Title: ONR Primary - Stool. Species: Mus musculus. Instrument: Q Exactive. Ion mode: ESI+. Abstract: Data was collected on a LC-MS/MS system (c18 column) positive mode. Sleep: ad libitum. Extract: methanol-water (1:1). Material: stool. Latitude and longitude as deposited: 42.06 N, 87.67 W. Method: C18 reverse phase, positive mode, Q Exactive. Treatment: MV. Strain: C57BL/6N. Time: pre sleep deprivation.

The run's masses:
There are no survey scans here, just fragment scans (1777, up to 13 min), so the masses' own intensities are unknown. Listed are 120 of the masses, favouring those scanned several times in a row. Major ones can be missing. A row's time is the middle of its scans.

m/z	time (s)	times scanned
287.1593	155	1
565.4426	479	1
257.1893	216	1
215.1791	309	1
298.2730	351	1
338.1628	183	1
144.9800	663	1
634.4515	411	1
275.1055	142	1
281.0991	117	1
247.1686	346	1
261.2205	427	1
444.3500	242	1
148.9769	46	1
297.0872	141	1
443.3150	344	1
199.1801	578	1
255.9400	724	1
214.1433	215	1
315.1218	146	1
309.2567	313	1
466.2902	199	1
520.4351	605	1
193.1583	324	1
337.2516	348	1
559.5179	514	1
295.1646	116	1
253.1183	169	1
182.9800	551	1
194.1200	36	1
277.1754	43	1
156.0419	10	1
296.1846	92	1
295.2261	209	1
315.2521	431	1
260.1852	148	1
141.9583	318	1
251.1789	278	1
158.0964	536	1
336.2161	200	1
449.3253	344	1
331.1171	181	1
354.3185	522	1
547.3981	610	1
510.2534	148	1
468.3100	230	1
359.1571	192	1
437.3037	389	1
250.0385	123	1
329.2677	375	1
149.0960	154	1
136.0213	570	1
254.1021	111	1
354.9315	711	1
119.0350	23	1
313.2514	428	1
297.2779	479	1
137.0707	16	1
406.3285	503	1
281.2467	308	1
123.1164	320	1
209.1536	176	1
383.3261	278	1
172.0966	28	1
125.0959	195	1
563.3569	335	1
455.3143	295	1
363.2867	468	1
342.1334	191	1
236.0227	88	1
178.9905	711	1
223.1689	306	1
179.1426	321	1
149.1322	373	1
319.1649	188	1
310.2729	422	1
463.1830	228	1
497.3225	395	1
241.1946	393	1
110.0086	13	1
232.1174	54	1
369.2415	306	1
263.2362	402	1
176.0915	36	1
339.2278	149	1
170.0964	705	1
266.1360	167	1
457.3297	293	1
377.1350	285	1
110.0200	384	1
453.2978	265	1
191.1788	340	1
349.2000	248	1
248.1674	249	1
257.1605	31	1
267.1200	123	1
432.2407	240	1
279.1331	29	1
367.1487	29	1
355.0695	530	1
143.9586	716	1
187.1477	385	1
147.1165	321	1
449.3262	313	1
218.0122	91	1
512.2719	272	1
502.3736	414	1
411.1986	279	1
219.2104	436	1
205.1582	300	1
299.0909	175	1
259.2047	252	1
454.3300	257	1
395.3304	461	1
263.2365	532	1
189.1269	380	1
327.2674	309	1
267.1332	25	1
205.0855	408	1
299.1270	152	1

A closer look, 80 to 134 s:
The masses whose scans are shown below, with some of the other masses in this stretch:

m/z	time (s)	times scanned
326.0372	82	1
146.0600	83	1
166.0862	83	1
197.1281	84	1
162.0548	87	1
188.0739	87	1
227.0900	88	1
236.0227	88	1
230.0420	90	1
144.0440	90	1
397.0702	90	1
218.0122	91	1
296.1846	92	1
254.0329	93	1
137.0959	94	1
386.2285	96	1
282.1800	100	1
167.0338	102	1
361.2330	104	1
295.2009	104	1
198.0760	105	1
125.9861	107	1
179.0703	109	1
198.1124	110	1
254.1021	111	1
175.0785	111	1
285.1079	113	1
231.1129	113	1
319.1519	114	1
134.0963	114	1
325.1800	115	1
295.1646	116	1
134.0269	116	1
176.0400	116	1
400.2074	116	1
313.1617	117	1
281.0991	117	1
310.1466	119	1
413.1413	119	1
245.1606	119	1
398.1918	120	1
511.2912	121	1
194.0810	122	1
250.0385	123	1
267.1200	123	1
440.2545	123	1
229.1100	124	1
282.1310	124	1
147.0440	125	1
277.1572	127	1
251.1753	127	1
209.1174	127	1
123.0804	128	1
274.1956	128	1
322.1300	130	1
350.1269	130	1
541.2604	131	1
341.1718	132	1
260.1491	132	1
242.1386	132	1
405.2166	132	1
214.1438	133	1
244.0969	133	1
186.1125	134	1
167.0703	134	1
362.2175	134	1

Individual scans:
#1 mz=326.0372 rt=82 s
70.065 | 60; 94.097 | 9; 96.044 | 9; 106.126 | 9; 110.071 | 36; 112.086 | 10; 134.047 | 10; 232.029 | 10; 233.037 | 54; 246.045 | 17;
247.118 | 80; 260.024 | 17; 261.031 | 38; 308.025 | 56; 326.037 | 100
The ion is C11H12N5O3S2+.
Assigned peaks:
70.065 C4H8N+
96.044 C5H6NO+
110.071 C5H8N3+
134.047 C7H6N2O+•
246.045 C10H8N5OS+ loss of CH4O2S
260.024 C10H6N5O2S+
261.031 C10H7N5O2S+•
308.025 C11H10N5O2S2+ loss of H2O
326.037 precursor

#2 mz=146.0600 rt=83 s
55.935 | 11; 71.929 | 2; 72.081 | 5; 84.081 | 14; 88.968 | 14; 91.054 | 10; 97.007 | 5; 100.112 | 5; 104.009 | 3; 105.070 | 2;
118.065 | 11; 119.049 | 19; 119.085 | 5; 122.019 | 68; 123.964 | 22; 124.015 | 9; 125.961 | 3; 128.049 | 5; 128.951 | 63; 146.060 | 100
Ion formula probably C9H8NO+. This scan alone may not settle the call. Much of the strong signal is not assigned to this ion.

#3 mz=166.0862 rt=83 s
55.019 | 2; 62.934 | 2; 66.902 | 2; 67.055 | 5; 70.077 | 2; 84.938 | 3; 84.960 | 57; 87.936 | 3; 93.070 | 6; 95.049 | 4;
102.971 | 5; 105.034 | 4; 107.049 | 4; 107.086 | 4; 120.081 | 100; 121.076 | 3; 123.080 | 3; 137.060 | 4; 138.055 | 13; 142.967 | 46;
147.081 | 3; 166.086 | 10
[M+H]+ of C9H11NO2; a weak lead is Phenylalanine, NC(Cc1ccccc1)C(=O)O or something close to it. Likely class: Carboxylic acids and derivatives.
Assigned peaks:
67.055 C5H7+ loss of C4H5NO2
93.070 C7H9+ loss of C2H3NO2
107.049 C7H7O+ loss of C2H5NO
120.081 C8H10N+ loss of CH2O2
137.060 C8H9O2+ loss of CH3N
138.055 C7H8NO2+ loss of C2H4
166.086 precursor
Candidates for C9H11NO2 [M+H]+, with the chance of each:
Phenylalanine, NC(Cc1ccccc1)C(=O)O 0.42
none of these 0.58

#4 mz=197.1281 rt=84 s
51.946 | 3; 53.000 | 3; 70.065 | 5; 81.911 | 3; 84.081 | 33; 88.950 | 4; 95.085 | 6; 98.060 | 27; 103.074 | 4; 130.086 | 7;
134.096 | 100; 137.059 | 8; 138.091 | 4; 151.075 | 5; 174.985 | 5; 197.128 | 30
Tentatively alpha-Amino-1H-pyrrole-1-hexanoic acid, NC(CCCCn1cccc1)C(=O)O (C10H16N2O2, [M+H]+). Likely class: Carboxylic acids and derivatives.
Assigned peaks:
70.065 C4H8N+
84.081 C5H10N+
95.085 C7H11+
98.060 C5H8NO+ loss of C5H9NO
130.086 C6H12NO2+ loss of C4H5N
134.096 C9H12N+ loss of CH5NO2
137.059 C8H9O2+ loss of C2H8N2
138.091 C8H12NO+ loss of C2H5NO
151.075 C9H11O2+ loss of CH6N2
197.128 precursor
Candidates for C10H16N2O2 [M+H]+, with the chance of each:
alpha-Amino-1H-pyrrole-1-hexanoic acid, NC(CCCCn1cccc1)C(=O)O 0.69
none of these 0.31

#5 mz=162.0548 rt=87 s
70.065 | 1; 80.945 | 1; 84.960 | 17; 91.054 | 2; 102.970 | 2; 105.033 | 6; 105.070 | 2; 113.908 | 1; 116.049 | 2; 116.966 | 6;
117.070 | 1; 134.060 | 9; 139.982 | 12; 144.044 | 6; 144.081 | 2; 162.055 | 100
Likely formula C9H7NO2 ([M+H]+, ion C9H8NO2+).

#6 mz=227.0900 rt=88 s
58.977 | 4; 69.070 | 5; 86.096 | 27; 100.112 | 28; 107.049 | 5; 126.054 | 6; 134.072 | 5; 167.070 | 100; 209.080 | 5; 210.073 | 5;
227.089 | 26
Mass differences fit C2H4O2 to 167.070. By mass alone: 107.049 C7H7O+, 69.070 C5H9+.

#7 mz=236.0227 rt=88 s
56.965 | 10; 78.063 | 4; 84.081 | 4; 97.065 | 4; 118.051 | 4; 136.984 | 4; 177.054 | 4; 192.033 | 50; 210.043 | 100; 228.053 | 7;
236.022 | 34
Likely calcium adduct ion: CaC9H10NO4+.

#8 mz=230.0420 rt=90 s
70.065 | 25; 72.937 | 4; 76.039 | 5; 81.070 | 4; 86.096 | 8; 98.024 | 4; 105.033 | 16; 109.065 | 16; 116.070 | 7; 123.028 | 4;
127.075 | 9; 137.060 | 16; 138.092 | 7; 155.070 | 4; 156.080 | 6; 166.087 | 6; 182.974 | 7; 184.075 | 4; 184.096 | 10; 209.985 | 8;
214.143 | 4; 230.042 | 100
Ion formula probably C10H9NNaO4+. This ion alone may not settle the call.

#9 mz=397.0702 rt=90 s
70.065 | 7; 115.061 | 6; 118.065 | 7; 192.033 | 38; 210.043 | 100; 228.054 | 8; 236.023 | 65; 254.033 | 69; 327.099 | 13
By mass alone: 118.065 C8H8N+, 70.065 C4H8N+.

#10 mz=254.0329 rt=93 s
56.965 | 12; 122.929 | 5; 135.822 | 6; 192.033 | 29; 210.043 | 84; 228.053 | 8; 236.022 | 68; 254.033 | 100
Likely calcium adduct ion: CaC9H12NO5+.

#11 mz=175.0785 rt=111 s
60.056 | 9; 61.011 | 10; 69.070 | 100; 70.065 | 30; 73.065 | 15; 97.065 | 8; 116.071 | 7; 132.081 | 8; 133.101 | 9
By mass alone: 97.065 C6H9O+, 73.065 C4H9O+, 69.070 C5H9+.

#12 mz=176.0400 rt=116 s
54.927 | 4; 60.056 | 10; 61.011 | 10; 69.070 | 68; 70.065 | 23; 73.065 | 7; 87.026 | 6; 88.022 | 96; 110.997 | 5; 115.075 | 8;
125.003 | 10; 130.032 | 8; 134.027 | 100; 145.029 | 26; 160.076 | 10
Unassigned.

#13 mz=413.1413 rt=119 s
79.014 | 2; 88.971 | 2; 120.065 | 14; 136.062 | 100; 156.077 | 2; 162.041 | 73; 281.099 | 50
Likely N6-Threonylcarbamoyladenosine, CC(O)C(NC(=O)Nc1ncnc2c1ncn2C1OC(CO)C(O)C1O)C(=O)O (C15H20N6O8, [M+H]+). Likely class: Purine nucleosides.
Assigned peaks:
120.065 C4H10NO3+ from *NC(C(=O)O)C(C)O
136.062 C5H6N5+ protonated adenine
162.041 C6H4N5O+
281.099 C10H13N6O4+ from *n1cnc2c(NC(=O)NC(C(=O)O)C(C)O)ncnc21
Candidates for C15H20N6O8 [M+H]+, with the chance of each:
N6-Threonylcarbamoyladenosine, CC(O)C(NC(=O)Nc1ncnc2c1ncn2C1OC(CO)C(O)C1O)C(=O)O 0.76
none of these 0.24

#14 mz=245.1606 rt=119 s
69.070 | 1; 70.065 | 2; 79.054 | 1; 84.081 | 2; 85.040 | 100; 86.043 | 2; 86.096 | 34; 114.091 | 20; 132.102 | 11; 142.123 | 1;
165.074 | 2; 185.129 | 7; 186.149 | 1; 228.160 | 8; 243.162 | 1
Ion formula probably C10H21N4O3+. The call may need more than this one scan.
Assigned peaks:
85.040 C3H5N2O+
86.096 C5H12N+
114.091 C6H12NO+
132.102 C6H14NO2+
185.129 C9H17N2O2+ loss of CH4N2O

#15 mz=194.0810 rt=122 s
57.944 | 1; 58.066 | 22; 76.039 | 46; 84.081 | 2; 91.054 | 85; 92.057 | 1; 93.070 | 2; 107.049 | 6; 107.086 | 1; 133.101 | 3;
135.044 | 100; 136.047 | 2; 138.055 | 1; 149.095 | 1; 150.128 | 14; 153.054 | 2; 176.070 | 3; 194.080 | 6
Likely Phenylacetylglycine, O=C(O)CNC(=O)Cc1ccccc1 (C10H11NO3, [M+H]+).
Assigned peaks:
58.066 C3H8N+
76.039 C2H6NO2+
91.054 C7H7+ benzyl/tropylium
107.049 C7H7O+ loss of C3H5NO2
135.044 C8H7O2+ loss of C2H5NO
194.080 precursor
Candidates for C10H11NO3 [M+H]+, with the chance of each:
Phenylacetylglycine, O=C(O)CNC(=O)Cc1ccccc1 0.90
none of these 0.10

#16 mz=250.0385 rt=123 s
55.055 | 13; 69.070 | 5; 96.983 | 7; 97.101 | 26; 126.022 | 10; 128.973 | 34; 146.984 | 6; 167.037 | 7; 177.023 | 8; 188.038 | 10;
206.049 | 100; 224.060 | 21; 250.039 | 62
Likely calcium adduct ion: CaC10H12NO4+.

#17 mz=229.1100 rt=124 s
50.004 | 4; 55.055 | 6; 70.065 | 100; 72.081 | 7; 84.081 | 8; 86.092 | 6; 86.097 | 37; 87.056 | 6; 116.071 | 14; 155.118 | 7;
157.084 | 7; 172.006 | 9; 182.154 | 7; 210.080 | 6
By mass alone: 155.118 C8H15N2O+, 87.056 C3H7N2O+, 86.097 C5H12N+, 84.081 C5H10N+, 72.081 C4H10N+, 70.065 C4H8N+, 55.055 C4H7+. Commonly read as 86.097 (leucine or isoleucine immonium), 70.065 (proline immonium), though other structures fit. Tentative formulas, best first: C11H18ClN2O+ 0.10.

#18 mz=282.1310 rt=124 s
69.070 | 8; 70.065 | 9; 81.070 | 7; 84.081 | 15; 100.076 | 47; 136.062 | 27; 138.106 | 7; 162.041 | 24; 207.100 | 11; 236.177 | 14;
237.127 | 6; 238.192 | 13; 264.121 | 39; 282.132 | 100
Likely formula C12H21NO5 ([M+Na]+, ion C12H21NNaO5+). This ion alone may not settle the call.
Assigned peaks:
69.070 C5H9+
70.065 C4H8N+
81.070 C6H9+
84.081 C5H10N+
100.076 C5H10NO+
207.100 C10H16NaO3+ loss of C2H5NO2
264.121 C12H19NNaO4+ loss of H2O
282.132 precursor

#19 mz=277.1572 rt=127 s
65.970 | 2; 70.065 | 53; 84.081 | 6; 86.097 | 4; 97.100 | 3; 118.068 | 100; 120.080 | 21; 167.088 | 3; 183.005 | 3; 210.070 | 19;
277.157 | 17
Likely formula C12H24N2O3S ([M+H]+, ion C12H25N2O3S+).
Assigned peaks:
70.065 C4H8N+
84.081 C5H10N+
86.097 C5H12N+
118.068 C5H12NS+
120.080 C8H10N+
277.157 precursor

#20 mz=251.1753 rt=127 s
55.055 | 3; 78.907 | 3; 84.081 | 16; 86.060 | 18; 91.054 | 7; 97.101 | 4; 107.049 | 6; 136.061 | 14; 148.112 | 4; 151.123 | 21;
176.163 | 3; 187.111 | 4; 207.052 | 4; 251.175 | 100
The ion is C14H23N2O2+.
Assigned peaks:
55.055 C4H7+
84.081 C5H10N+
86.060 C4H8NO+
91.054 C7H7+
97.101 C7H13+
107.049 C7H7O+
148.112 C10H14N+
151.123 C9H15N2+
187.111 C13H15O+
251.175 precursor

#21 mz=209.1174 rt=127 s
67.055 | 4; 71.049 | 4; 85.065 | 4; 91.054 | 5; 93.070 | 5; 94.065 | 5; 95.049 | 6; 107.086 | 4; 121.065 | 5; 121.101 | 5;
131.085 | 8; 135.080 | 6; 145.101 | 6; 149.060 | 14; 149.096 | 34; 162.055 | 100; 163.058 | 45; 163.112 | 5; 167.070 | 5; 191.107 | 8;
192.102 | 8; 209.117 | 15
The ion is C12H17O3+. Much of the strong signal is not assigned to this ion.

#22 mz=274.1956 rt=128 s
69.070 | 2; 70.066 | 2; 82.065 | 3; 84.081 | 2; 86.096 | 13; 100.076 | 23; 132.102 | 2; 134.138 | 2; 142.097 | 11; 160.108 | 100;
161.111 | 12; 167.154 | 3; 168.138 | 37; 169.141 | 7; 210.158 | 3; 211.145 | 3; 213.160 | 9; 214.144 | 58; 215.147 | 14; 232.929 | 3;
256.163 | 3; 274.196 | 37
By mass alone: 168.138 C10H18NO+, 142.097 C6H12N3O+, 100.076 C5H10NO+, 86.096 C5H12N+.

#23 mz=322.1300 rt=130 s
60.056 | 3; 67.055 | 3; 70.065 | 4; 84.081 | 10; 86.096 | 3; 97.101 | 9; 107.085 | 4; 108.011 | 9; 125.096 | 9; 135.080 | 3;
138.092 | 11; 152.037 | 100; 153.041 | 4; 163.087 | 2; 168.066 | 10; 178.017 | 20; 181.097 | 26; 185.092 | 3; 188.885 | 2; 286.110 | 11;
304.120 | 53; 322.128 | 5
Mass differences fit H2O to 304.120. By mass alone: 168.066 C8H10NO3+, 138.092 C8H12NO+, 125.096 C8H13O+, 97.101 C7H13+, 84.081 C5H10N+. Tentative formulas, best first: C16H21ClN3O2+ 0.25; C13H24NO6S+ 0.10.

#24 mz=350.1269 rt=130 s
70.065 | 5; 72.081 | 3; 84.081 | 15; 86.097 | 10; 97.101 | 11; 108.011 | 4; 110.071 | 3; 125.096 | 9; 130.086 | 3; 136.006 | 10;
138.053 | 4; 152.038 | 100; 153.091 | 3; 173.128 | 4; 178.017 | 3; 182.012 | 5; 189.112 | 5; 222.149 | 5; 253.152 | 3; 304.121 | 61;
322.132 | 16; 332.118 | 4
Mass differences fit CO to 322.132, CH2O2 to 304.121. By mass alone: 125.096 C8H13O+, 97.101 C7H13+, 86.097 C5H12N+, 84.081 C5H10N+, 70.065 C4H8N+. Tentative formulas, best first: C14H24NO7S+ 0.32.

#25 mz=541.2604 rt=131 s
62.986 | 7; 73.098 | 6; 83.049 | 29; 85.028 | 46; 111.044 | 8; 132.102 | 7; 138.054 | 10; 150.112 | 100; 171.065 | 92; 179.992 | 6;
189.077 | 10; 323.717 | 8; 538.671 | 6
By mass alone: 150.112 C6H16NO3+, 132.102 C6H14NO2+, 111.044 C6H7O2+, 85.028 C4H5O2+, 83.049 C5H7O+.

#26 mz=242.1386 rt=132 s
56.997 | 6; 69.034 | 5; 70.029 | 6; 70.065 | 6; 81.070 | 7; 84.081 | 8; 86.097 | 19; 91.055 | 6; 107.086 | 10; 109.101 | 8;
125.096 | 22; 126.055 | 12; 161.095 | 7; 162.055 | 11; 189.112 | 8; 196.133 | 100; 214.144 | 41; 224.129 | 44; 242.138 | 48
The ion is C12H20NO4+.
Assigned peaks:
56.997 C2HO2+
69.034 C4H5O+
70.029 C3H4NO+
70.065 C4H8N+
81.070 C6H9+
84.081 C5H10N+
86.097 C5H12N+
91.055 C7H7+
107.086 C8H11+
109.101 C8H13+
125.096 C8H13O+
126.055 C6H8NO2+
161.095 C11H13O+
162.055 C9H8NO2+
189.112 C9H17O4+ loss of C3H3N
196.133 C11H18NO2+ loss of CH2O2
214.144 C11H20NO3+ loss of CO
224.129 C12H18NO3+ loss of H2O
242.138 precursor
Candidates for C12H21NO5 [M+H-H2O]+, with the chance of each:
CC(NC(=O)CCCCCCCC(=O)O)C(=O)O (in silico) 0.15
none of these 0.85

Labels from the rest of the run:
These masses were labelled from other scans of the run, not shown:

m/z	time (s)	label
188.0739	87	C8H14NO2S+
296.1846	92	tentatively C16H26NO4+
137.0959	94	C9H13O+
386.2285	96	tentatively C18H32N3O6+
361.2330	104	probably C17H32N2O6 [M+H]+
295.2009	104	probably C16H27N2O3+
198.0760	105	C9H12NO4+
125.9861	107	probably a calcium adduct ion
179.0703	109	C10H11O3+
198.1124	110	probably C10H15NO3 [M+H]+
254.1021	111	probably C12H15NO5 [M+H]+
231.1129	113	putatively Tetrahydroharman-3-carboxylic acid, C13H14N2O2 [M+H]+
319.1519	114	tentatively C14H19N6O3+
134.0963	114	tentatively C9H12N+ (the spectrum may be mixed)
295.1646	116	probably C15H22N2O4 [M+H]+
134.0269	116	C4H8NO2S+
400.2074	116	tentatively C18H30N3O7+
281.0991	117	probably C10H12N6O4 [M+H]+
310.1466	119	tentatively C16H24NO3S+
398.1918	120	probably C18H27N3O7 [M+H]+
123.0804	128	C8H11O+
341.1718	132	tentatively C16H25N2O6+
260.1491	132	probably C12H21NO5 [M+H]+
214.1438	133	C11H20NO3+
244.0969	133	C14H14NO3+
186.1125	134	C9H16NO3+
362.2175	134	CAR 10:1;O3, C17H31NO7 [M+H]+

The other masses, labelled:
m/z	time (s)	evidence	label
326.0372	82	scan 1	C11H12N5O3S2+
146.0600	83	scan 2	tentatively C9H8NO+ (the spectrum may be mixed)
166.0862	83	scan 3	tentatively Phenylalanine or an isomer, C9H11NO2 [M+H]+
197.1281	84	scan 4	tentatively alpha-Amino-1H-pyrrole-1-hexanoic acid, C10H16N2O2 [M+H]+
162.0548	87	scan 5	probably C9H7NO2 [M+H]+
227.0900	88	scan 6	unassigned
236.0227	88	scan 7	probably a calcium adduct ion
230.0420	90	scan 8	tentatively C10H9NNaO4+
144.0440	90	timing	probably [M+H-H2O]+ of the molecule that gives 162.0548 (C9H7NO2)
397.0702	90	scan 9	unassigned
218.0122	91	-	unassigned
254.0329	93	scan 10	probably a calcium adduct ion
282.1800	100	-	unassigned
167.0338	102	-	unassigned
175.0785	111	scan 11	unassigned
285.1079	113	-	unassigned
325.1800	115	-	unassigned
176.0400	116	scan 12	unassigned
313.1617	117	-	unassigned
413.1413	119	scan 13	likely N6-Threonylcarbamoyladenosine, C15H20N6O8 [M+H]+
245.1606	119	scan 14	tentatively C10H21N4O3+
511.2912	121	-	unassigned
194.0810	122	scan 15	likely Phenylacetylglycine, C10H11NO3 [M+H]+
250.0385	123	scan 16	probably a calcium adduct ion
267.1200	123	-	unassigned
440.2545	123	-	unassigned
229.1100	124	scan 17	unassigned
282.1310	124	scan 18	probably C12H21NO5 [M+Na]+
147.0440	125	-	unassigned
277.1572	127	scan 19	probably C12H24N2O3S [M+H]+
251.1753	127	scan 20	C14H23N2O2+
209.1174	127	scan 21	probably C12H17O3+ (the spectrum may be mixed)
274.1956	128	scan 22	unassigned
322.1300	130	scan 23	unassigned
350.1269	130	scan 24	unassigned
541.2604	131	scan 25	unassigned
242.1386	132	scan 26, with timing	probably [M+H-H2O]+ of the molecule that gives 260.1491 (C12H21NO5)
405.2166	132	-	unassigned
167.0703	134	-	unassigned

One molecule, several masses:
- At 87 s, 2 masses probably come from one molecule, C9H7NO2: 162.0548 [M+H]+ and 144.0440 [M+H-H2O]+.
- At 132 s, 2 masses probably come from one molecule, C12H21NO5: 260.1491 [M+H]+ and 242.1386 [M+H-H2O]+.